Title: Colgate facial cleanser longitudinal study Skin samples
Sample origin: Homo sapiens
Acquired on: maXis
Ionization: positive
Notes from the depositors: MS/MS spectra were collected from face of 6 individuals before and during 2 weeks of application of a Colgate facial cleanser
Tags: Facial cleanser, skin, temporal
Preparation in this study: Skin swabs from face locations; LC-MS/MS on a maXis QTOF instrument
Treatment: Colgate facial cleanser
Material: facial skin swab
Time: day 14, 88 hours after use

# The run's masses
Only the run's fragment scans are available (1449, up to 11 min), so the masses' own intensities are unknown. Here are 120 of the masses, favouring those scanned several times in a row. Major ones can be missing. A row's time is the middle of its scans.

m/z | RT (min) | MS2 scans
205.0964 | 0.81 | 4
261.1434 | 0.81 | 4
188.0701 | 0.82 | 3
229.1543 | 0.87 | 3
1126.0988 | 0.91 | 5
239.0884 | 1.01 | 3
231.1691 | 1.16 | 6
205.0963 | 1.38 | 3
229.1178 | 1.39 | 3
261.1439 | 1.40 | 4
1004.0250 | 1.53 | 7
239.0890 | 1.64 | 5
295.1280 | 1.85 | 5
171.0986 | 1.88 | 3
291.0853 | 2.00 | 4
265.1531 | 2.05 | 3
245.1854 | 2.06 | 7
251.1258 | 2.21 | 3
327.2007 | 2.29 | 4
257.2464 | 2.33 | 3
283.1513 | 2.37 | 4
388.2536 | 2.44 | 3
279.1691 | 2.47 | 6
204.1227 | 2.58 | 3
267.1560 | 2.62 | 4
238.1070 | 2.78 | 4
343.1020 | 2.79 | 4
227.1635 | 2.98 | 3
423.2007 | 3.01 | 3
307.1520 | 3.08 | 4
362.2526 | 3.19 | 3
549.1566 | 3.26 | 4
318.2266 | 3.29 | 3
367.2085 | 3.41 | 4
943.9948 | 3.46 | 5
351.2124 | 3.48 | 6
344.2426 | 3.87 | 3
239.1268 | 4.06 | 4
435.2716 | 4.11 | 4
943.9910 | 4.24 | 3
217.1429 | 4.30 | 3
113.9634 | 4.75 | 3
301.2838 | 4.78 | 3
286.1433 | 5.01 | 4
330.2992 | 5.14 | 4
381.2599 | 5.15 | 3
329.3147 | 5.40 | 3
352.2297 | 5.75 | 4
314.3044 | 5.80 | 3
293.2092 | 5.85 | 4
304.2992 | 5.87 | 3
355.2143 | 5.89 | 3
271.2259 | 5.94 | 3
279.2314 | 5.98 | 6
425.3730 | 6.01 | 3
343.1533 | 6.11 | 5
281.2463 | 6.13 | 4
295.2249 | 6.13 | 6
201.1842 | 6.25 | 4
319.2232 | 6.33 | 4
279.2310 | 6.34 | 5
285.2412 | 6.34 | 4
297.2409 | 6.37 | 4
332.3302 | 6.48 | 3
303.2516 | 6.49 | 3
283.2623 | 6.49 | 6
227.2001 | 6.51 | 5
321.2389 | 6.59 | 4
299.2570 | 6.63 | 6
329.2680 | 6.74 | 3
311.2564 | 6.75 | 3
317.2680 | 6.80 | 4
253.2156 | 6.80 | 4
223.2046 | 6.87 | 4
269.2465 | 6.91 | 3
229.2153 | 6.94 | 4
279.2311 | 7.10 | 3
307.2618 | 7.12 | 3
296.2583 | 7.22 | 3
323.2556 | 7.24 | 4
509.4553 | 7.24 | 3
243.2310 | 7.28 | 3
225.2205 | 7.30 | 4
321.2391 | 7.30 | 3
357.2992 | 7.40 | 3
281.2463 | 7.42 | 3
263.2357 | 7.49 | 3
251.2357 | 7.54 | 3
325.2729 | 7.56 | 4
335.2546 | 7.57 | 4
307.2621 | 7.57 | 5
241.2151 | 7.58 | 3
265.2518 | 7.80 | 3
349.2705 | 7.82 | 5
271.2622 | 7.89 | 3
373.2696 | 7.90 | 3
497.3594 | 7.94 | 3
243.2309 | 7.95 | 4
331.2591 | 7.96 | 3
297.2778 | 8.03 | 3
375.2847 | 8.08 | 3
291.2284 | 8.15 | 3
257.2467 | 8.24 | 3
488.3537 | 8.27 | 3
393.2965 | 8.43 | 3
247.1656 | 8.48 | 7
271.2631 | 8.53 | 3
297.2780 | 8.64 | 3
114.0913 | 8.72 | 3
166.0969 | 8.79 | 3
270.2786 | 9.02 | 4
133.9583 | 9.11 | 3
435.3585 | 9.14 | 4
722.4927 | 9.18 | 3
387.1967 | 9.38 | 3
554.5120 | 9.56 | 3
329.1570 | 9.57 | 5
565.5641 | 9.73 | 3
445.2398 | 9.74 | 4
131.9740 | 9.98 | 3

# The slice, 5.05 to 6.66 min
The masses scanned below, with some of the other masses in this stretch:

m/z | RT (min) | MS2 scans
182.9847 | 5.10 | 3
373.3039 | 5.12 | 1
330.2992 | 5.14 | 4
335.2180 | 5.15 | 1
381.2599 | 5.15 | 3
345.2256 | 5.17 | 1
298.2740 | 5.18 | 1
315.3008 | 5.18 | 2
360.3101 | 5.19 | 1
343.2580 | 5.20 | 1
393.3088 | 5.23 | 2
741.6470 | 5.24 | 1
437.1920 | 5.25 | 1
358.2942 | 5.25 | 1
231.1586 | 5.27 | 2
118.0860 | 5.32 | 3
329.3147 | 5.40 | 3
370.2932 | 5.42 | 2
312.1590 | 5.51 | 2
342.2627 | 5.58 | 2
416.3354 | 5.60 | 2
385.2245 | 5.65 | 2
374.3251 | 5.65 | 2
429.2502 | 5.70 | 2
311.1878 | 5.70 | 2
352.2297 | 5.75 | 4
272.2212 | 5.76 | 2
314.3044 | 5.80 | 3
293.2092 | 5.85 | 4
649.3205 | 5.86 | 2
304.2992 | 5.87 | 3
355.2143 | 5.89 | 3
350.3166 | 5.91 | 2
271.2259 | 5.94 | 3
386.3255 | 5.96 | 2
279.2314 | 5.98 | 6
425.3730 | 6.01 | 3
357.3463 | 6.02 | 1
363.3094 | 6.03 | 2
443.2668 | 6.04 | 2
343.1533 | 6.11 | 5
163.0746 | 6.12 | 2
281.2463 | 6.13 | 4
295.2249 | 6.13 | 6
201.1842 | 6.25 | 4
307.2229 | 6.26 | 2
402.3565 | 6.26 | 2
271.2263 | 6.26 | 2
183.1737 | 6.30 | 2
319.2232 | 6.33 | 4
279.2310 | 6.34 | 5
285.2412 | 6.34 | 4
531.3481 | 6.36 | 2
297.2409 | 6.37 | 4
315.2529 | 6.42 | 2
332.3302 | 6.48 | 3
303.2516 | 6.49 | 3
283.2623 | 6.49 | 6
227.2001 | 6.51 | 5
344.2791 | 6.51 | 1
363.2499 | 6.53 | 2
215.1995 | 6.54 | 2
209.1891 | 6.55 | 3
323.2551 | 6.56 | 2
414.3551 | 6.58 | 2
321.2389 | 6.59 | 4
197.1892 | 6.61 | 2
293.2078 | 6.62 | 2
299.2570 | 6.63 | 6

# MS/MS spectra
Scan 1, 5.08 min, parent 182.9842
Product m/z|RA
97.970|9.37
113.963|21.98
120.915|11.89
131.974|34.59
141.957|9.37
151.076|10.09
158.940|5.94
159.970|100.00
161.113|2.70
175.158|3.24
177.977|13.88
Reads as inorganic or metal-containing ion.

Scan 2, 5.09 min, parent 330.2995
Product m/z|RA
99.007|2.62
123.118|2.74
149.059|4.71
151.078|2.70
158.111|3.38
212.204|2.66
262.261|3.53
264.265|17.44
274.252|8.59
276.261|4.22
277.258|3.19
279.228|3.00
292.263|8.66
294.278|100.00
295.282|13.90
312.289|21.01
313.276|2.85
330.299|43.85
Likely formula C19H39NO3 ([M+H]+, ion C19H40NO3+). A better scan would help confirm this.
Peak formulas, by exact mass: 330.299 C19H40NO3+ (precursor); 312.289 C19H38NO2+ loss of H2O; 294.278 C19H36NO+ loss of 2 H2O

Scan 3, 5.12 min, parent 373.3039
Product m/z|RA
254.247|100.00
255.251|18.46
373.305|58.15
[M+H]+ of C20H40N2O4; a weak lead is CCCCCCCCCCCCCC(=O)NCCN(CCO)CC(=O)O or something close to it. Likely class: Carboxylic acids and derivatives.
Peak formulas, by exact mass: 373.305 C20H41N2O4+ (precursor); 254.247 C16H32NO+ loss of C4H9NO3

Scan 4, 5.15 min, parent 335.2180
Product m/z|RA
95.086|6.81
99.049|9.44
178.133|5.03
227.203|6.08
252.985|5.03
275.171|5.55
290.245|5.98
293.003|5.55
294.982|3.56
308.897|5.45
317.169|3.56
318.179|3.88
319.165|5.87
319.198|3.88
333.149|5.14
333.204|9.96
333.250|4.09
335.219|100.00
Tentative composition C20H31O4+. A better scan would help confirm this.

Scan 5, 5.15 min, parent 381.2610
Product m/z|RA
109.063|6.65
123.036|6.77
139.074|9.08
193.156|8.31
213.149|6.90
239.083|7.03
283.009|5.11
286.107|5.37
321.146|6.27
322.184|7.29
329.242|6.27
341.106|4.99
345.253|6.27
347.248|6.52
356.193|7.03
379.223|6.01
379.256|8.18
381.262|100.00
Tentative composition C22H37O5+. A better scan would help confirm this.

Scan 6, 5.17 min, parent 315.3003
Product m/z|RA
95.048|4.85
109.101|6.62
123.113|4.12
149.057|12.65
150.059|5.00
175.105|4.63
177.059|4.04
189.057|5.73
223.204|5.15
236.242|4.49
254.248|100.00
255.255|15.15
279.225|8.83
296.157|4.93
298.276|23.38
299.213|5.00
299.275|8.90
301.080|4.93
Likely formula C18H38N2O2 ([M+H]+, ion C18H39N2O2+).
Peak formulas, by exact mass: 298.276 C18H36NO2+ loss of NH3; 254.248 C16H32NO+ loss of C2H7NO; 223.204 C15H27O+; 109.101 C8H13+; 95.048 C6H7O+
Possible structures for C18H38N2O2 [M+H]+ (probability): N-[2-(2-hydroxyethylamino)ethyl]tetradecanamide, CCCCCCCCCCCCCC(=O)NCCNCCO, p=0.14; N-[2-(2-aminoethoxy)ethyl]tetradecanamide, CCCCCCCCCCCCCC(=O)NCCOCCN, p=0.05; N,N-dimethyl-2-(tetradecanoylamino)ethanamine oxide, CCCCCCCCCCCCCC(=O)NCC[N+](C)(C)[O-], p=0.04; N-(3-aminopropyl)-15-hydroxypentadecanamide, NCCCNC(=O)CCCCCCCCCCCCCCO, p=0.03; not listed, p=0.74

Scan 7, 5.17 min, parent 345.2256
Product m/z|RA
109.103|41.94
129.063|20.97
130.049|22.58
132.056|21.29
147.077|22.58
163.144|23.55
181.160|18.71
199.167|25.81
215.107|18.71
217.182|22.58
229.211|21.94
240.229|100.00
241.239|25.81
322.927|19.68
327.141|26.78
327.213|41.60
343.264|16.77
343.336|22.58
Tentative composition C18H33O6+. A better scan would help confirm this. Much of the strong signal is not assigned to this ion.

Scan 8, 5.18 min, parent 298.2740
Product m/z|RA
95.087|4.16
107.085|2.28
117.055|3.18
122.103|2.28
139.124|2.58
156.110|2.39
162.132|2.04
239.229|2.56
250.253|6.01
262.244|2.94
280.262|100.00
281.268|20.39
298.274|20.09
Appears at about the same time as scan 6, and the two masses fit one molecule, C18H38N2O2, as [M+H]+ there and [M+H-NH3]+ here. So this ion is probably C18H36NO2+.
Peak formulas, by exact mass: 298.274 C18H36NO2+ (precursor); 280.262 C18H34NO+ loss of H2O; 250.253 C17H32N+ loss of CH4O2; 95.087 C7H11+

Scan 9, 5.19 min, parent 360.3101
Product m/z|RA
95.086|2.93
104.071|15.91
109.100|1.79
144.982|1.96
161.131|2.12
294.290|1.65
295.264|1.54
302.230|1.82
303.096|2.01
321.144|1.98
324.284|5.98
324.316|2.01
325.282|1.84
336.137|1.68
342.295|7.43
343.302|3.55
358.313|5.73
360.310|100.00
Tentative composition C20H42NO4+.

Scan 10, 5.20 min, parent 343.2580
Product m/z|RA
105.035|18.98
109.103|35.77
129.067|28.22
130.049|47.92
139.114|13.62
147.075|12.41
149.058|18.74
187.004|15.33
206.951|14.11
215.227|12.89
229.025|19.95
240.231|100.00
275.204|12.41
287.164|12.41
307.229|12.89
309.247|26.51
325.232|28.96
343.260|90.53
Tentative composition C18H35N2O4+.

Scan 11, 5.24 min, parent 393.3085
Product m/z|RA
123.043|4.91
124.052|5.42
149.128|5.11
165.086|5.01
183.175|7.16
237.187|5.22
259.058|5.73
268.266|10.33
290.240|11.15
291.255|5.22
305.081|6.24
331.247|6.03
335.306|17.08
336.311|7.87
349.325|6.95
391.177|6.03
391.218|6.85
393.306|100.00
Tentative composition C21H42N2NaO3+. A better scan would help confirm this.

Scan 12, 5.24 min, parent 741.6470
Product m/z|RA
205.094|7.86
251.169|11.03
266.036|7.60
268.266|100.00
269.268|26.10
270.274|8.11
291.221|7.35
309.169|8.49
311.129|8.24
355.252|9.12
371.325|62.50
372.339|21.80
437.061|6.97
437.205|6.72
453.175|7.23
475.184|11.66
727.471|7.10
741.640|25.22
Tentative composition C42H85N4O6+. A better scan would help confirm this.

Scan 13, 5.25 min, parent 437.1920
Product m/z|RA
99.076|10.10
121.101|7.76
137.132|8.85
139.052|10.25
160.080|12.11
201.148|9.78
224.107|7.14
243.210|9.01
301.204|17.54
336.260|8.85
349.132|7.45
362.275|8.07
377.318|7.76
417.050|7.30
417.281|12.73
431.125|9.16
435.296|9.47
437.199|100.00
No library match. Formula: undetermined. Small ions: 137.132 C10H17+, 121.101 C9H13+.

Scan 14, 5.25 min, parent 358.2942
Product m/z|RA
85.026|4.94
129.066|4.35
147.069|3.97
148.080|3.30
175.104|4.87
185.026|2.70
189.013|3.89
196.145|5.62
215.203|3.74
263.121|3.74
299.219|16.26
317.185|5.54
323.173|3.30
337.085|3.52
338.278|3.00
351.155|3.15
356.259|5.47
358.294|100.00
Tentative composition C20H40NO4+. A better scan would help confirm this.

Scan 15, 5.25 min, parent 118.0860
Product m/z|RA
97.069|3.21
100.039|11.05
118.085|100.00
Tentative composition C5H12NO2+. A better scan would help confirm this.

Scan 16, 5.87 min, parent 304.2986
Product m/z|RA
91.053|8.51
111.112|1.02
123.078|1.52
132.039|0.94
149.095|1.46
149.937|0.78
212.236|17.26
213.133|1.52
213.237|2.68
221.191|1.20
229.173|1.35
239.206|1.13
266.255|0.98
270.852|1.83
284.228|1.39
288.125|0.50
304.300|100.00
Benzododecinium, CCCCCCCCCCCC[N+](C)(C)Cc1ccccc1 or a close isomer (C21H38N, [M]+). Likely class: Benzene and substituted derivatives.
Peak formulas, by exact mass: 304.300 C21H38N+ (precursor); 212.236 C14H30N+ loss of C7H8; 91.053 C7H7+

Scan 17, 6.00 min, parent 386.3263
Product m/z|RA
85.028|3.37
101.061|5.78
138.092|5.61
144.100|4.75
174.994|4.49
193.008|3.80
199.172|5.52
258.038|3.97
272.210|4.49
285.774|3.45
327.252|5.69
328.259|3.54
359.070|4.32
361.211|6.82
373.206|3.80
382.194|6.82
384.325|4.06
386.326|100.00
CAR 15:0, C22H43NO4, [M+H]+; acylcarnitine by its class-specific fragments. Branching and the place of the chain on the backbone are not determined.
Peak formulas, by exact mass: 386.326 C22H44NO4+ (precursor); 327.252 C19H35O4+ loss of C3H9N; 144.100 C7H14NO2+; 138.092 C8H12NO+; 85.028 C4H5O2+

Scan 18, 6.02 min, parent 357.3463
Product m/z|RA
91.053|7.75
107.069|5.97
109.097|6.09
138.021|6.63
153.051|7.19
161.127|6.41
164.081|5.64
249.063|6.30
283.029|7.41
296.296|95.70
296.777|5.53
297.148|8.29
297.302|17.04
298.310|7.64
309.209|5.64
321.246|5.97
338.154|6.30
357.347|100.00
Tentative composition C21H45N2O2+.
Peak formulas, by exact mass: 357.347 C21H45N2O2+ (precursor); 298.310 C19H40NO+ loss of C2H5NO; 296.296 C19H38NO+ loss of C2H7NO
Possible structures for C21H44N2O2 [M+H]+ (probability): 3-(hexadecanoylamino)-N,N-dimethylpropan-1-amine oxide, CCCCCCCCCCCCCCCC(=O)NCCC[N+](C)(C)[O-], p=0.19; N-[3-(2-hydroxyethylamino)propyl]hexadecanamide, CCCCCCCCCCCCCCCC(=O)NCCCNCCO, p=0.10; N-[2-(2-hydroxyethylamino)ethyl]heptadecanamide, CCCCCCCCCCCCCCCCC(=O)NCCNCCO, p=0.08; 6-(2-hydroxyethylamino)-N-tridecylhexanamide, CCCCCCCCCCCCCNC(=O)CCCCCNCCO, p=0.04; not listed, p=0.59

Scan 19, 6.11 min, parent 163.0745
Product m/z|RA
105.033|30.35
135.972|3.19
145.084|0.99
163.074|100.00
The ion is C10H11O2+. Possibly formed in the source.
Peak formulas, by exact mass: 163.074 C10H11O2+ (precursor); 105.033 C7H5O+ loss of C3H6O

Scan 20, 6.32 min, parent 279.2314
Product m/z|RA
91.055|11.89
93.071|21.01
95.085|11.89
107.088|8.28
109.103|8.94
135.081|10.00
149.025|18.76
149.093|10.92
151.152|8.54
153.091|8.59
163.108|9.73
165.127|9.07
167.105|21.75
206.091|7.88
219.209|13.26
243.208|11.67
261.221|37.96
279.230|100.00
The ion is C18H31O2+.
Peak formulas, by exact mass: 279.230 C18H31O2+ (precursor); 261.221 C18H29O+ loss of H2O; 219.209 C16H27+ loss of C2H4O2; 167.105 C10H15O2+ loss of C8H16; 165.127 C11H17O+ loss of C7H14O; 153.091 C9H13O2+ loss of C9H18; 135.081 C9H11O+ loss of C9H20O; 95.085 C7H11+ loss of C11H20O2; 93.071 C7H9+ loss of C11H22O2; 91.055 C7H7+ loss of C11H24O2

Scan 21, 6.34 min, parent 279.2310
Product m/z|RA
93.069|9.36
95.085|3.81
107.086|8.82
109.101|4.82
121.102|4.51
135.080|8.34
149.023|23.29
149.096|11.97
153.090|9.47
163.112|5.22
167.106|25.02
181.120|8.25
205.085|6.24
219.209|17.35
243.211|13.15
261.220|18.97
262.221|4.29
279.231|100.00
The ion is C18H31O2+. Likely class: Fatty Acyls.
Peak formulas, by exact mass: 279.231 C18H31O2+ (precursor); 261.220 C18H29O+ loss of H2O; 243.211 C18H27+ loss of 2 H2O; 219.209 C16H27+ loss of C2H4O2; 167.106 C10H15O2+ loss of C8H16; 163.112 C11H15O+ loss of C7H16O; 153.090 C9H13O2+ loss of C9H18; 149.096 C10H13O+ loss of C8H18O; 135.080 C9H11O+ loss of C9H20O; 121.102 C9H13+ loss of C9H18O2; 109.101 C8H13+ loss of C10H18O2; 107.086 C8H11+ loss of C10H20O2; 95.085 C7H11+ loss of C11H20O2; 93.069 C7H9+ loss of C11H22O2

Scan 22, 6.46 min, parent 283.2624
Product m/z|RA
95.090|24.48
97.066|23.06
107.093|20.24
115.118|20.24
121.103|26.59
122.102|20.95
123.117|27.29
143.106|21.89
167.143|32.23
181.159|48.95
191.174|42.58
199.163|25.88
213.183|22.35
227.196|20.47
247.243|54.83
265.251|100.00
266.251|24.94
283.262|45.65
The ion is C18H35O2+.
Peak formulas, by exact mass: 283.262 C18H35O2+ (precursor); 265.251 C18H33O+ loss of H2O; 247.243 C18H31+ loss of 2 H2O; 213.183 C13H25O2+ loss of C5H10; 181.159 C12H21O+ loss of C6H14O; 167.143 C11H19O+ loss of C7H16O; 143.106 C8H15O2+ loss of C10H20; 123.117 C9H15+ loss of C9H20O2; 97.066 C6H9O+ loss of C12H26O

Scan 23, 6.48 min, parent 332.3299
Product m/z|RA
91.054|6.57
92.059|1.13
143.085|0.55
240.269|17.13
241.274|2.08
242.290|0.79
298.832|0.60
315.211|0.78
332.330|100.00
Benzyl-dimethyl-tetradecylammonium, CCCCCCCCCCCCCC[N+](C)(C)Cc1ccccc1 or a close isomer (C23H42N, [M]+).
Peak formulas, by exact mass: 332.330 C23H42N+ (precursor); 240.269 C16H34N+ loss of C7H8; 91.054 C7H7+

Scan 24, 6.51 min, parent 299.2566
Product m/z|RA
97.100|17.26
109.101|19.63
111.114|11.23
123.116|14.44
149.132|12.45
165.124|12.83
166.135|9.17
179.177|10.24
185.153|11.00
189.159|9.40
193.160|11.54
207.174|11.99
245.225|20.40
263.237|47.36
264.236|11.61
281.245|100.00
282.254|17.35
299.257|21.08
The ion is C18H35O3+.
Peak formulas, by exact mass: 299.257 C18H35O3+ (precursor); 281.245 C18H33O2+ loss of H2O; 263.237 C18H31O+ loss of 2 H2O; 245.225 C18H29+ loss of 3 H2O; 185.153 C11H21O2+ loss of C7H14O; 149.132 C11H17+; 123.116 C9H15+ loss of C9H20O3; 109.101 C8H13+ loss of C10H22O3; 97.100 C7H13+

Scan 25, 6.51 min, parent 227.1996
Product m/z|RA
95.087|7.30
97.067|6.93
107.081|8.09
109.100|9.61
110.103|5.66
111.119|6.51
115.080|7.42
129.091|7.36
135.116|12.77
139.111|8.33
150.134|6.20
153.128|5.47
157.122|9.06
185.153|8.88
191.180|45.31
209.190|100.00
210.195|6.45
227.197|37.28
Likely formula C14H26O2 ([M+H]+, ion C14H27O2+).
Peak formulas, by exact mass: 209.190 C14H25O+ loss of H2O; 191.180 C14H23+ loss of 2 H2O; 185.153 C11H21O2+ loss of C3H6; 157.122 C9H17O2+ loss of C5H10; 153.128 C10H17O+ loss of C4H10O; 139.111 C9H15O+ loss of C5H12O; 129.091 C7H13O2+ loss of C7H14; 109.100 C8H13+ loss of C6H14O2

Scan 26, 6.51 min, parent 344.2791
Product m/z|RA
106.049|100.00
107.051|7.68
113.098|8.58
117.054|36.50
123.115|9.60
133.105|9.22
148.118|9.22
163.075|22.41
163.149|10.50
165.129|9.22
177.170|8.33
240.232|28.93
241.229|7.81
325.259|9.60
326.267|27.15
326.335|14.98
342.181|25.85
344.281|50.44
The ion is C19H38NO4+.
Peak formulas, by exact mass: 344.281 C19H38NO4+ (precursor); 326.267 C19H36NO3+ loss of H2O; 240.232 C15H30NO+ loss of C4H8O3; 163.149 C12H19+; 163.075 C10H11O2+; 117.054 C5H9O3+; 106.049 C3H8NO3+

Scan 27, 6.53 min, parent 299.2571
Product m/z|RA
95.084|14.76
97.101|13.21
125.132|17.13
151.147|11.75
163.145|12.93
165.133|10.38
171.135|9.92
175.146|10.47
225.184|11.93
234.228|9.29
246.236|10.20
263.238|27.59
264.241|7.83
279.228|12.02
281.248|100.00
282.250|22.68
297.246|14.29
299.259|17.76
The ion is C18H35O3+.
Peak formulas, by exact mass: 299.259 C18H35O3+ (precursor); 281.248 C18H33O2+ loss of H2O; 263.238 C18H31O+ loss of 2 H2O; 225.184 C14H25O2+ loss of C4H10O; 151.147 C11H19+ loss of C7H16O3; 125.132 C9H17+ loss of C9H18O3; 97.101 C7H13+; 95.084 C7H11+

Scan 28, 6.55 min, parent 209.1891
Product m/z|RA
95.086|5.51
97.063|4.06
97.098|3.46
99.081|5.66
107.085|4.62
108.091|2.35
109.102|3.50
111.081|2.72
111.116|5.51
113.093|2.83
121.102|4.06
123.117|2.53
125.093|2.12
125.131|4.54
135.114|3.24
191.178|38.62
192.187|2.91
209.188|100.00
Comes out with scan 25, and together they fit one molecule, C14H26O2, as [M+H]+ there and [M+H-H2O]+ here. The ion is then C14H25O+.
Peak formulas, by exact mass: 209.188 C14H25O+ (precursor); 191.178 C14H23+ loss of H2O; 125.131 C9H17+ loss of C5H8O; 123.117 C9H15+ loss of C5H10O; 121.102 C9H13+ loss of C5H12O; 111.116 C8H15+ loss of C6H10O; 111.081 C7H11O+ loss of C7H14; 109.102 C8H13+ loss of C6H12O; 107.085 C8H11+ loss of C6H14O; 99.081 C6H11O+ loss of C8H14; 95.086 C7H11+ loss of C7H14O

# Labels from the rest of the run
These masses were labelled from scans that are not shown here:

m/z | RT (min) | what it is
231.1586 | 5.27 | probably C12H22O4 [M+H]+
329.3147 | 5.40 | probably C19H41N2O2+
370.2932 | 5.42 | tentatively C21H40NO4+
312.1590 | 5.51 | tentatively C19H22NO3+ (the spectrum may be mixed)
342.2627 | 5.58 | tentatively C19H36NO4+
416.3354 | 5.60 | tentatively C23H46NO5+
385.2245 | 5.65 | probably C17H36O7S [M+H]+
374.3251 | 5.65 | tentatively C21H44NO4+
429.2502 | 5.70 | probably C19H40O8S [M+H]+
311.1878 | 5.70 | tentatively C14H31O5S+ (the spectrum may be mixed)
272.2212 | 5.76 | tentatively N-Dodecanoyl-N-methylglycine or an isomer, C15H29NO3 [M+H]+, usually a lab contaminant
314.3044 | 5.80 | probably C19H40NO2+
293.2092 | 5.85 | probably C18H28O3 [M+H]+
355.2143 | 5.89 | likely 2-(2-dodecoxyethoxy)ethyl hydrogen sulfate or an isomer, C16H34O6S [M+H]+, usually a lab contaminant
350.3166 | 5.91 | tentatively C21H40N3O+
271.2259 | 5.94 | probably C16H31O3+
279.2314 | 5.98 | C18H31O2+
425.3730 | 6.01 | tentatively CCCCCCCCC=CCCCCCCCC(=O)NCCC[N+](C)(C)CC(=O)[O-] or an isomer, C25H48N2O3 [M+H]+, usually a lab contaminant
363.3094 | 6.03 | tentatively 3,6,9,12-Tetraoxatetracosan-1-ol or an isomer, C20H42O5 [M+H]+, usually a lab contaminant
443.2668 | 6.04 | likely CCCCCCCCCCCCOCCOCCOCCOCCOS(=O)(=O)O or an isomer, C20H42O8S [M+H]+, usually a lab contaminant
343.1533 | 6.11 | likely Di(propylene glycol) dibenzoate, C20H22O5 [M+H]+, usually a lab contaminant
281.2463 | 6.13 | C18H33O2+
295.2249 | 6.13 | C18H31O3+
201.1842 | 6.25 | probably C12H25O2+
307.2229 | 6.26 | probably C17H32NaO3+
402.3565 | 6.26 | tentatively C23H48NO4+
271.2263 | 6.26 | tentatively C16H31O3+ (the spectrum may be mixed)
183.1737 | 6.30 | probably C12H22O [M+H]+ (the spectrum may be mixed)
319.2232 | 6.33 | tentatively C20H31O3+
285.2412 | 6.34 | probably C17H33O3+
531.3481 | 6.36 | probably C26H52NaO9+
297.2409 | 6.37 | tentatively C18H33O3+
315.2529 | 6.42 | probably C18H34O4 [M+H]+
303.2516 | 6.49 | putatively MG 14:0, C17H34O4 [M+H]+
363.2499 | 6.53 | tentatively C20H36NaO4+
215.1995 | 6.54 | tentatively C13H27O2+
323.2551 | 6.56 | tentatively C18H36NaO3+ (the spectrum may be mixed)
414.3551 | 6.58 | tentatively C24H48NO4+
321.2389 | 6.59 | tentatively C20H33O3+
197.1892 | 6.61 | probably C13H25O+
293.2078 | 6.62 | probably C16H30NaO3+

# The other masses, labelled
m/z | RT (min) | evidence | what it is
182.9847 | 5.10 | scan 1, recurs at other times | probably an inorganic or metal-containing ion (perhaps background, or a peak's tail)
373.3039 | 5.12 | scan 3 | tentatively CCCCCCCCCCCCCC(=O)NCCN(CCO)CC(=O)O or an isomer, C20H40N2O4 [M+H]+, usually a lab contaminant
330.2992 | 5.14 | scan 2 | probably C19H39NO3 [M+H]+
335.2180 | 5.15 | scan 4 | tentatively C20H31O4+
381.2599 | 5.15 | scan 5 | tentatively C22H37O5+
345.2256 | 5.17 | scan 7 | tentatively C18H33O6+ (the spectrum may be mixed)
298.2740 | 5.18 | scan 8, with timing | probably [M+H-NH3]+ of the molecule that gives 315.3008 (C18H38N2O2)
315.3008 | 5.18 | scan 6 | probably C18H38N2O2 [M+H]+
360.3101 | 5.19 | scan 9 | tentatively C20H42NO4+
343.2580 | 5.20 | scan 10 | tentatively C18H35N2O4+
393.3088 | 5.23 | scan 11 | tentatively C21H42N2NaO3+
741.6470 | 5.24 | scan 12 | tentatively C42H85N4O6+
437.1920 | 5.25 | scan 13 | unknown
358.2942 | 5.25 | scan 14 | tentatively C20H40NO4+
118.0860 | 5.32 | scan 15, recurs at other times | tentatively C5H12NO2+ (perhaps background, or a peak's tail)
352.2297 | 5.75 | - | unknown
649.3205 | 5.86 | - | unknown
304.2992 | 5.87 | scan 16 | Benzododecinium or an isomer, C21H38N [M]+, usually a lab contaminant
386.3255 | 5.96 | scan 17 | CAR 15:0, C22H43NO4 [M+H]+
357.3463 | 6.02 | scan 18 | tentatively C21H45N2O2+
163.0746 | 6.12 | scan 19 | C10H11O2+
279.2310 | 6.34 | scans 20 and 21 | C18H31O2+
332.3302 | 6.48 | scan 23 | Benzyl-dimethyl-tetradecylammonium or an isomer, C23H42N [M]+, usually a lab contaminant
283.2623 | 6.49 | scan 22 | C18H35O2+
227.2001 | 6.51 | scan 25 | probably C14H26O2 [M+H]+
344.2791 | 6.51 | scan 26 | C19H38NO4+
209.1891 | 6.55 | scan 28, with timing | probably [M+H-H2O]+ of the molecule that gives 227.2001 (C14H26O2)
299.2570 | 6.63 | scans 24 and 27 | C18H35O3+

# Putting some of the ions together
- At 5.18 min, 2 masses probably come from one molecule, C18H38N2O2: 315.3008 [M+H]+ and 298.2740 [M+H-NH3]+.
- At 6.51 min, 2 masses probably come from one molecule, C14H26O2: 227.2001 [M+H]+ and 209.1891 [M+H-H2O]+.